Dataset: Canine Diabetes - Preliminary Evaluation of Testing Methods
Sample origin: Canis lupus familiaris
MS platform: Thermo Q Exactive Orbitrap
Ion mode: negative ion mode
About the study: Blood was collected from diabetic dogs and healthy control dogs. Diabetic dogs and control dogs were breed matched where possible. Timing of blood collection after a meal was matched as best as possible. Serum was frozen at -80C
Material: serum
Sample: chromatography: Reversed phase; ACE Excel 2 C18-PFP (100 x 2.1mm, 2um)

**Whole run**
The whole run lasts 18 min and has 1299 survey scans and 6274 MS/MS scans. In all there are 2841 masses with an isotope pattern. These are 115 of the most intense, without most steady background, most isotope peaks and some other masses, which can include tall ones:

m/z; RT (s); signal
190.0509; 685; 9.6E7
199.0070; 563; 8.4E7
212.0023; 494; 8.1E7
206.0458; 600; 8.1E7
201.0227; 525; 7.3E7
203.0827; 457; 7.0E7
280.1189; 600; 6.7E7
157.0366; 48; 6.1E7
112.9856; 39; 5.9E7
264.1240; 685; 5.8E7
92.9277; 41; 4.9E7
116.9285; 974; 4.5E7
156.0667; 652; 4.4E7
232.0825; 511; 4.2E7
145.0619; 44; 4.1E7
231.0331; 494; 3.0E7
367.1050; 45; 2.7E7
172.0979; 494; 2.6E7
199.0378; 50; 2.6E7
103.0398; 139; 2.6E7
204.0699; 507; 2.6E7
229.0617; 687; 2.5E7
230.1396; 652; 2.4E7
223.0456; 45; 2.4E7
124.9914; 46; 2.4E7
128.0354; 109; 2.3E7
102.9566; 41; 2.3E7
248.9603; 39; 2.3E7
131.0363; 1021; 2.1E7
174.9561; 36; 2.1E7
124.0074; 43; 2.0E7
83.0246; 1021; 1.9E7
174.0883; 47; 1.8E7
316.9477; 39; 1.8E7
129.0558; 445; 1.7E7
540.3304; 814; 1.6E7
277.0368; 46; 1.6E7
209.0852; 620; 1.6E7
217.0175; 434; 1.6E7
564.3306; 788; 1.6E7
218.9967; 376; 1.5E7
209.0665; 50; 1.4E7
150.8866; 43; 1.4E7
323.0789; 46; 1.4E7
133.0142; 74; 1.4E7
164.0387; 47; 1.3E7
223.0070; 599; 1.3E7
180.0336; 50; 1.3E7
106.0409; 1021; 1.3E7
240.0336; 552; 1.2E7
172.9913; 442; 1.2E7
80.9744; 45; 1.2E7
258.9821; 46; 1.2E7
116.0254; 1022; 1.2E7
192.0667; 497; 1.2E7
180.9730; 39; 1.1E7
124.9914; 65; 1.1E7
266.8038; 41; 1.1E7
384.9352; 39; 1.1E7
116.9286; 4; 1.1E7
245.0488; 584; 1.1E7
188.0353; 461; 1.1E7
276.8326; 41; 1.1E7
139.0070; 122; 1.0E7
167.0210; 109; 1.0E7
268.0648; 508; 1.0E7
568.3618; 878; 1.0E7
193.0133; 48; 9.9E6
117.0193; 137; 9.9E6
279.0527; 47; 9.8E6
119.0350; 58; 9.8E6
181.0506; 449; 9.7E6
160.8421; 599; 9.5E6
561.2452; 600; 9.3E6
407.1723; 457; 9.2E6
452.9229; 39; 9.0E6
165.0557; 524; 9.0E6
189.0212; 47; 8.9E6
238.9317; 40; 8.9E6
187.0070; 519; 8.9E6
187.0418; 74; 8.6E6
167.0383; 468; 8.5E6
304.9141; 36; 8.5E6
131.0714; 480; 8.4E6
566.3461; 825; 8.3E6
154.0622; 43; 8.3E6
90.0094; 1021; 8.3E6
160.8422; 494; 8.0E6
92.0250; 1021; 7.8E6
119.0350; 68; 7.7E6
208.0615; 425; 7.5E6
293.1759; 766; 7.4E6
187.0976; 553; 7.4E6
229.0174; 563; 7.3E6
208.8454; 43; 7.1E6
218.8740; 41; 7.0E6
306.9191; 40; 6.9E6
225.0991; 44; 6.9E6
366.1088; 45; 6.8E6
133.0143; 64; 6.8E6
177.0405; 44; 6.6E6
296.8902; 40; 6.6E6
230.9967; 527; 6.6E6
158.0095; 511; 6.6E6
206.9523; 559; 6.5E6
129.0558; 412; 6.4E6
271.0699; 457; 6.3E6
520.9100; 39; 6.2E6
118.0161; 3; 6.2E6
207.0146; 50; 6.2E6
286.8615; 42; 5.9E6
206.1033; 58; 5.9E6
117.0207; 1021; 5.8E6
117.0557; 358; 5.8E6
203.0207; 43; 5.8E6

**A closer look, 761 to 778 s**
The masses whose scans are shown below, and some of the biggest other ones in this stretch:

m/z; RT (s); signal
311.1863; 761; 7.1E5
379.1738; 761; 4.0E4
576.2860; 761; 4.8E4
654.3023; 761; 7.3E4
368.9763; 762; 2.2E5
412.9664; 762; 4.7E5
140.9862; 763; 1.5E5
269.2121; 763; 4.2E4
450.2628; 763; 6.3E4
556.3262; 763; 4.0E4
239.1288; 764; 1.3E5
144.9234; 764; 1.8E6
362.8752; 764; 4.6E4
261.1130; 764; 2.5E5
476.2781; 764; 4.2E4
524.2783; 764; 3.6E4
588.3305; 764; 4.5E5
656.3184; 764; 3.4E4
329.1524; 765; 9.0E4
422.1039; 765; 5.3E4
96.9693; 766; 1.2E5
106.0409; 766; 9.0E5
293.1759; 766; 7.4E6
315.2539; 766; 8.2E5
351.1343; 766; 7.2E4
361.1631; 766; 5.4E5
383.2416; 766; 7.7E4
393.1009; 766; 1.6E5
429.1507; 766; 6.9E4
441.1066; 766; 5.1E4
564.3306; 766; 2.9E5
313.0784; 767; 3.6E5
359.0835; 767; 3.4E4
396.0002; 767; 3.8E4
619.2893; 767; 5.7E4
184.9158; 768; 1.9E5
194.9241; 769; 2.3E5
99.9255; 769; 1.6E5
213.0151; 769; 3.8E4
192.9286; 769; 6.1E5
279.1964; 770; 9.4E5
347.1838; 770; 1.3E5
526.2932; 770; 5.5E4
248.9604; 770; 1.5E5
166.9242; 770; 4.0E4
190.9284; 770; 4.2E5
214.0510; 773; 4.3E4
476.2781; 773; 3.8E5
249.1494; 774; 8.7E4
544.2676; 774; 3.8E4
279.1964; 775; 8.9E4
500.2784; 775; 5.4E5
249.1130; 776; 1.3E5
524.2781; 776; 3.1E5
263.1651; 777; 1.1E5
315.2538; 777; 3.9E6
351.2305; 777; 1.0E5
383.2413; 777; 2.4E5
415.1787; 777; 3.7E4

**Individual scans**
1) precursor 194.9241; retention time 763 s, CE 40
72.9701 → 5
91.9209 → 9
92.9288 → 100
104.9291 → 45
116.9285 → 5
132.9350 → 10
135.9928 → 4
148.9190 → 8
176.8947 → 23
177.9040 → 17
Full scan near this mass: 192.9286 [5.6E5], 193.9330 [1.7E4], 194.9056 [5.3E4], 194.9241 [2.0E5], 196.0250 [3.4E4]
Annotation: Reads as inorganic or metal-containing ion.

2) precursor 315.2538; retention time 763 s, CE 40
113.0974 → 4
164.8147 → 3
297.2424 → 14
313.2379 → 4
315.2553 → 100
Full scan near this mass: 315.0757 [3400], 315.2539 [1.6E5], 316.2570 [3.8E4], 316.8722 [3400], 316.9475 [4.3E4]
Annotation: Ion formula C18H35O4-; adduct and structure open.

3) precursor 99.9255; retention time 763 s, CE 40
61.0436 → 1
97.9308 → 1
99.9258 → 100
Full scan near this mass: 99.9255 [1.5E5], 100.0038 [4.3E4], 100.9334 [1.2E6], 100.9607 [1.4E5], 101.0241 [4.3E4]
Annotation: Reads as inorganic or metal-containing ion. This scan alone may not settle the call.

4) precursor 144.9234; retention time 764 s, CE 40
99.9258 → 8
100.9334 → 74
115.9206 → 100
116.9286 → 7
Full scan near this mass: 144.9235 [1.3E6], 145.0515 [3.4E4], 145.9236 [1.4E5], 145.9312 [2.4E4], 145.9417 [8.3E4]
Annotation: Reads as inorganic or metal-containing ion.

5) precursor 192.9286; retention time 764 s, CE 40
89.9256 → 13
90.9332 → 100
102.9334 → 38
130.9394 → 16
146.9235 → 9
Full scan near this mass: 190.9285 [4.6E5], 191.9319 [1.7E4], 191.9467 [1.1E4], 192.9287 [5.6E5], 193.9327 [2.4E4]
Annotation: Reads as inorganic or metal-containing ion.

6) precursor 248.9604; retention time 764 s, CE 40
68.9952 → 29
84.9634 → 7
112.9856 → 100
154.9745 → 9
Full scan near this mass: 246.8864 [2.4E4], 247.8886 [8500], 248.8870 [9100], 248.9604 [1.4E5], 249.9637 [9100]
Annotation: Reads as inorganic or metal-containing ion.

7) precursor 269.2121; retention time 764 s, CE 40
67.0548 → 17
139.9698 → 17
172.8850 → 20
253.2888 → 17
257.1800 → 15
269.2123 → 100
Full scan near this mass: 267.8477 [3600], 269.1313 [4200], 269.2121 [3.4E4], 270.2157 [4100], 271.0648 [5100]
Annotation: Tentative composition C16H29O3-.

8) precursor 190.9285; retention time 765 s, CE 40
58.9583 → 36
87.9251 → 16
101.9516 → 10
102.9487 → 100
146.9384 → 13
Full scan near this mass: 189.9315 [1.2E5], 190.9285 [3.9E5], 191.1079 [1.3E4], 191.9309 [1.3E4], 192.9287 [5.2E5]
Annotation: Reads as inorganic or metal-containing ion.

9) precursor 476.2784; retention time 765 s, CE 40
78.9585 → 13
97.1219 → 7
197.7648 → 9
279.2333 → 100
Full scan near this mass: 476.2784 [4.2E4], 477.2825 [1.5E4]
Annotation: Assigned ions: 279.2333 C18H31O2-, 78.9585 O3P-. Likely the lipid LPE 18:2 (C23H44NO7P, [M-H]-).

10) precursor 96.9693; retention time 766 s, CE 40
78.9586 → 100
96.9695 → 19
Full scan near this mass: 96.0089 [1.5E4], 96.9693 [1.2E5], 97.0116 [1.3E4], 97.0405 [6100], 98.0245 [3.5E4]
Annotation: Ion formula H2O4P-; adduct and structure open. May be an in-source fragment.

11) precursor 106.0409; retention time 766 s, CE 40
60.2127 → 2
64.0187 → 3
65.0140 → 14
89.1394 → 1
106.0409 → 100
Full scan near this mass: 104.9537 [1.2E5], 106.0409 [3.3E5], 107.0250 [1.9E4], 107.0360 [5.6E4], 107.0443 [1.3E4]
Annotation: Fragment formulas: 65.0140 C3HN2-, 64.0187 C4H2N-. Likely formula C5H5N3 ([M-H]-, ion C5H4N3-).

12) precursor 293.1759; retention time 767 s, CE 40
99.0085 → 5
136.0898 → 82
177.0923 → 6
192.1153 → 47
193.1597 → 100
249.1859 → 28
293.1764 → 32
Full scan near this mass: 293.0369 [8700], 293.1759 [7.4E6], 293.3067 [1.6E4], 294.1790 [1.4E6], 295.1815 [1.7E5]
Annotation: Assigned product ions: 249.1859 C16H25O2-, 193.1597 C13H21O-, 177.0923 C11H13O2-, 99.0085 C4H3O3-. Ion formula C17H25O4-; adduct and structure open.

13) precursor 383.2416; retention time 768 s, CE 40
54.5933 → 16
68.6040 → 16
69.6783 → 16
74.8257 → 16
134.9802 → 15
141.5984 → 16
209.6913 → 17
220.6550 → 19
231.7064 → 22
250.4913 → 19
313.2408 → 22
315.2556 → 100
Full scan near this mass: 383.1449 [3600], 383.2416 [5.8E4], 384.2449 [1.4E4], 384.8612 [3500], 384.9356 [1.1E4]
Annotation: Tentative composition C19H36NaO6-. Another ion of the same compound would help confirm this. Much of the strong signal is not assigned to this ion.

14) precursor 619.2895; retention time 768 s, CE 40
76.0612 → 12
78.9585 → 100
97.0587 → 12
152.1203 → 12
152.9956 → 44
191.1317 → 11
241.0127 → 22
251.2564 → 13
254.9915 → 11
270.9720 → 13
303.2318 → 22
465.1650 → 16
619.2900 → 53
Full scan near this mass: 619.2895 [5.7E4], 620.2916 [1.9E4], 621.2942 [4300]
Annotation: Fragments are those of a lysophosphatidylinositol. Mass fits LPI 20:4, C29H49O12P, as [M-H]-.

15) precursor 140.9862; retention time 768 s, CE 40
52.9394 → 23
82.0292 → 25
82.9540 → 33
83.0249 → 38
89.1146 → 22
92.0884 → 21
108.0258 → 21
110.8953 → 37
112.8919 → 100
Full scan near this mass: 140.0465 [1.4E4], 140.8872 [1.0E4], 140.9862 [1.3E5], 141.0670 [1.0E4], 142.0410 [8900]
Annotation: Reads as inorganic or metal-containing ion.

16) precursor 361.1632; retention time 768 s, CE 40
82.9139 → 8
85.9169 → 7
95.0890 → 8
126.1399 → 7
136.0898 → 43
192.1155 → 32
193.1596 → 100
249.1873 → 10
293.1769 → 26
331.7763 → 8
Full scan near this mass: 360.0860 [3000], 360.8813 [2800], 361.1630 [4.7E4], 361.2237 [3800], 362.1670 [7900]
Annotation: Comes out with scan 12, and the two masses fit one molecule, C17H26O4, as [M-H]- there and [M-H+HCOONa]- here. So this ion is probably C18H26NaO6-.

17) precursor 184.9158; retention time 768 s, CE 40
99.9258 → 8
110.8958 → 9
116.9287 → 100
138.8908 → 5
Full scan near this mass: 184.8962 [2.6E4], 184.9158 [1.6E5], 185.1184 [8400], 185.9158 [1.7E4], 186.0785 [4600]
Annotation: Reads as inorganic or metal-containing ion.

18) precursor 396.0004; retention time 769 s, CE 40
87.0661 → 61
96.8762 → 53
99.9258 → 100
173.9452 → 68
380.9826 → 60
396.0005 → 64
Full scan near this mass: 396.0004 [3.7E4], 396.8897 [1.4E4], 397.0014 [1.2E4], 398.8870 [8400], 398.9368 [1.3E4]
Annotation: Reads as inorganic or metal-containing ion.

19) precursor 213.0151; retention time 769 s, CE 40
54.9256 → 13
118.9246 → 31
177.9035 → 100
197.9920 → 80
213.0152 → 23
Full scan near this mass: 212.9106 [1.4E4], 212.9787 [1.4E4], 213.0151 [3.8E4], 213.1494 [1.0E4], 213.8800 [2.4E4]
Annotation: Tentative composition C7H5N2O6-. This scan alone may not settle the call. Much of the strong signal is not assigned to this ion.

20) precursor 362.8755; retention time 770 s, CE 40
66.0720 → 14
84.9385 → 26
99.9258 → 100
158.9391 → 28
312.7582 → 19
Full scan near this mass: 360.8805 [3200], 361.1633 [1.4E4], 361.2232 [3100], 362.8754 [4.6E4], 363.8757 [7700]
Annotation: Reads as inorganic or metal-containing ion.

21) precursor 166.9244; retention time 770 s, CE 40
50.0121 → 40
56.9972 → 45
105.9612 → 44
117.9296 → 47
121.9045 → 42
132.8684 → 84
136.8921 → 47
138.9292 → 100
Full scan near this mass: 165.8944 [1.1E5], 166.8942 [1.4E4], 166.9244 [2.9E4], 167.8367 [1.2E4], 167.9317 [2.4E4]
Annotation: Reads as inorganic or metal-containing ion.

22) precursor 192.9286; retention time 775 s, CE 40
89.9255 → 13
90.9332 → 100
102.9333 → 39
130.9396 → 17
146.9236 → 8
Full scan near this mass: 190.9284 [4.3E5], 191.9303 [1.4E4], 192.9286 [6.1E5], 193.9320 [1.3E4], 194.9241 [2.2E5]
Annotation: Reads as inorganic or metal-containing ion.

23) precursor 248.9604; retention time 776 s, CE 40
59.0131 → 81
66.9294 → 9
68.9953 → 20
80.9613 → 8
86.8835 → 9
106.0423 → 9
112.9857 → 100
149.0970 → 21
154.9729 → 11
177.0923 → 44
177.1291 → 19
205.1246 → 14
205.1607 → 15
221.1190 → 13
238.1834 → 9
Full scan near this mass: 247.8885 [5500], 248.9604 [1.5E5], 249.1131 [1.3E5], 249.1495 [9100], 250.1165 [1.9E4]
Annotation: Reads as inorganic or metal-containing ion. This scan alone may not settle the call.

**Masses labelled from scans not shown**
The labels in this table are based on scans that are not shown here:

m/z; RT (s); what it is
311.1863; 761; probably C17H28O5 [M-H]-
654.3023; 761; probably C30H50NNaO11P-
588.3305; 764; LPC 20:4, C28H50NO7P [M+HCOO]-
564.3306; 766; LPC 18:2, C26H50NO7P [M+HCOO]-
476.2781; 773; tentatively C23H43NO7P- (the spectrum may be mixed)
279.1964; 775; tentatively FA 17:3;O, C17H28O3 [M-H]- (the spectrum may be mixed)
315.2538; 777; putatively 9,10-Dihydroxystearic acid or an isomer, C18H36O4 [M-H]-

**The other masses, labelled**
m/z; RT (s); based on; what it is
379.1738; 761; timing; probably [M-H+HCOONa]- of the molecule that gives 311.1863 (C17H28O5)
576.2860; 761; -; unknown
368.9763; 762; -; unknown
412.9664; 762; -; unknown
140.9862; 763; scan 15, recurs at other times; probably an inorganic or metal-containing ion (perhaps background, or a peak's tail)
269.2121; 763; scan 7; tentatively C16H29O3-
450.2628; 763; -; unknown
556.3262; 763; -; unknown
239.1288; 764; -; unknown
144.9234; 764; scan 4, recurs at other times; probably an inorganic or metal-containing ion (perhaps background, or a peak's tail)
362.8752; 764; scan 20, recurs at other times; probably an inorganic or metal-containing ion (perhaps background, or a peak's tail)
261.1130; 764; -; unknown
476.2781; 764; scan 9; likely LPE 18:2, C23H44NO7P [M-H]-
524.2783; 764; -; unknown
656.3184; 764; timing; probably [M+HCOO+HCOONa]- of the molecule that gives 588.3305 (LPC 20:4)
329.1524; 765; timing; probably [M+Cl]- of the molecule that gives 361.1631 (C17H26O4)
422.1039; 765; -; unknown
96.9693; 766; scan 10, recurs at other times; probably H2O4P- (perhaps background, or a peak's tail)
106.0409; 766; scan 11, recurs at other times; probably C5H5N3 [M-H]- (perhaps background, or a peak's tail)
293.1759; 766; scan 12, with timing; probably [M-H]- of the molecule that gives 361.1631 (C17H26O4)
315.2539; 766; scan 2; probably C18H35O4-
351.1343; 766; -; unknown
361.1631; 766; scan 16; probably C17H26O4 [M-H+HCOONa]-
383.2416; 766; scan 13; tentatively C19H36NaO6- (the spectrum may be mixed)
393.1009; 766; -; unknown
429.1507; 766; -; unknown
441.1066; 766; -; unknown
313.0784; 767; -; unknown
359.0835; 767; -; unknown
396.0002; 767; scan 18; probably an inorganic or metal-containing ion
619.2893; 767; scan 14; LPI 20:4, C29H49O12P [M-H]-
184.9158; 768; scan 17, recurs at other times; probably an inorganic or metal-containing ion (perhaps background, or a peak's tail)
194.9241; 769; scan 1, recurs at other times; probably an inorganic or metal-containing ion (perhaps background, or a peak's tail)
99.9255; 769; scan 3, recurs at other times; probably an inorganic or metal-containing ion (perhaps background, or a peak's tail)
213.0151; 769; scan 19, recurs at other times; tentatively C7H5N2O6- (the spectrum may be mixed) (perhaps background, or a peak's tail)
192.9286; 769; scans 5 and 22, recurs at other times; probably an inorganic or metal-containing ion (perhaps background, or a peak's tail)
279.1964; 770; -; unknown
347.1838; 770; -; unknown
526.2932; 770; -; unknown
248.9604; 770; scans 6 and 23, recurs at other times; probably an inorganic or metal-containing ion (perhaps background, or a peak's tail)
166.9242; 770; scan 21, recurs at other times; probably an inorganic or metal-containing ion (perhaps background, or a peak's tail)
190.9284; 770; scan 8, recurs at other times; probably an inorganic or metal-containing ion (perhaps background, or a peak's tail)
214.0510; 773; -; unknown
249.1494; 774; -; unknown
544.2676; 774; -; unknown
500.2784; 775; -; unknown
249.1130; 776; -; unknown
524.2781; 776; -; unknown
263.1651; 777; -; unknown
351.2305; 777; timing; probably [M+Cl]- of the molecule that gives 315.2538 (putatively 9,10-Dihydroxystearic acid or an isomer)
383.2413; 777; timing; probably [M-H+HCOONa]- of the molecule that gives 315.2538 (putatively 9,10-Dihydroxystearic acid or an isomer)
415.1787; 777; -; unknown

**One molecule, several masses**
- At 761 s, 2 masses probably come from one molecule, C17H28O5: 311.1863 [M-H]- and 379.1738 [M-H+HCOONa]-.
- At 764 s, 2 masses probably come from one molecule, LPC 20:4 (C28H50NO7P): 588.3305 [M+HCOO]- and 656.3184 [M+HCOO+HCOONa]-.
- At 766 s, 3 masses probably come from one molecule, C17H26O4: 361.1631 [M-H+HCOONa]-, 293.1759 [M-H]- and 329.1524 [M+Cl]-.
- At 777 s, 3 masses probably come from one molecule, putatively 9,10-Dihydroxystearic acid or an isomer (C18H36O4): 315.2538 [M-H]-, 351.2305 [M+Cl]- and 383.2413 [M-H+HCOONa]-.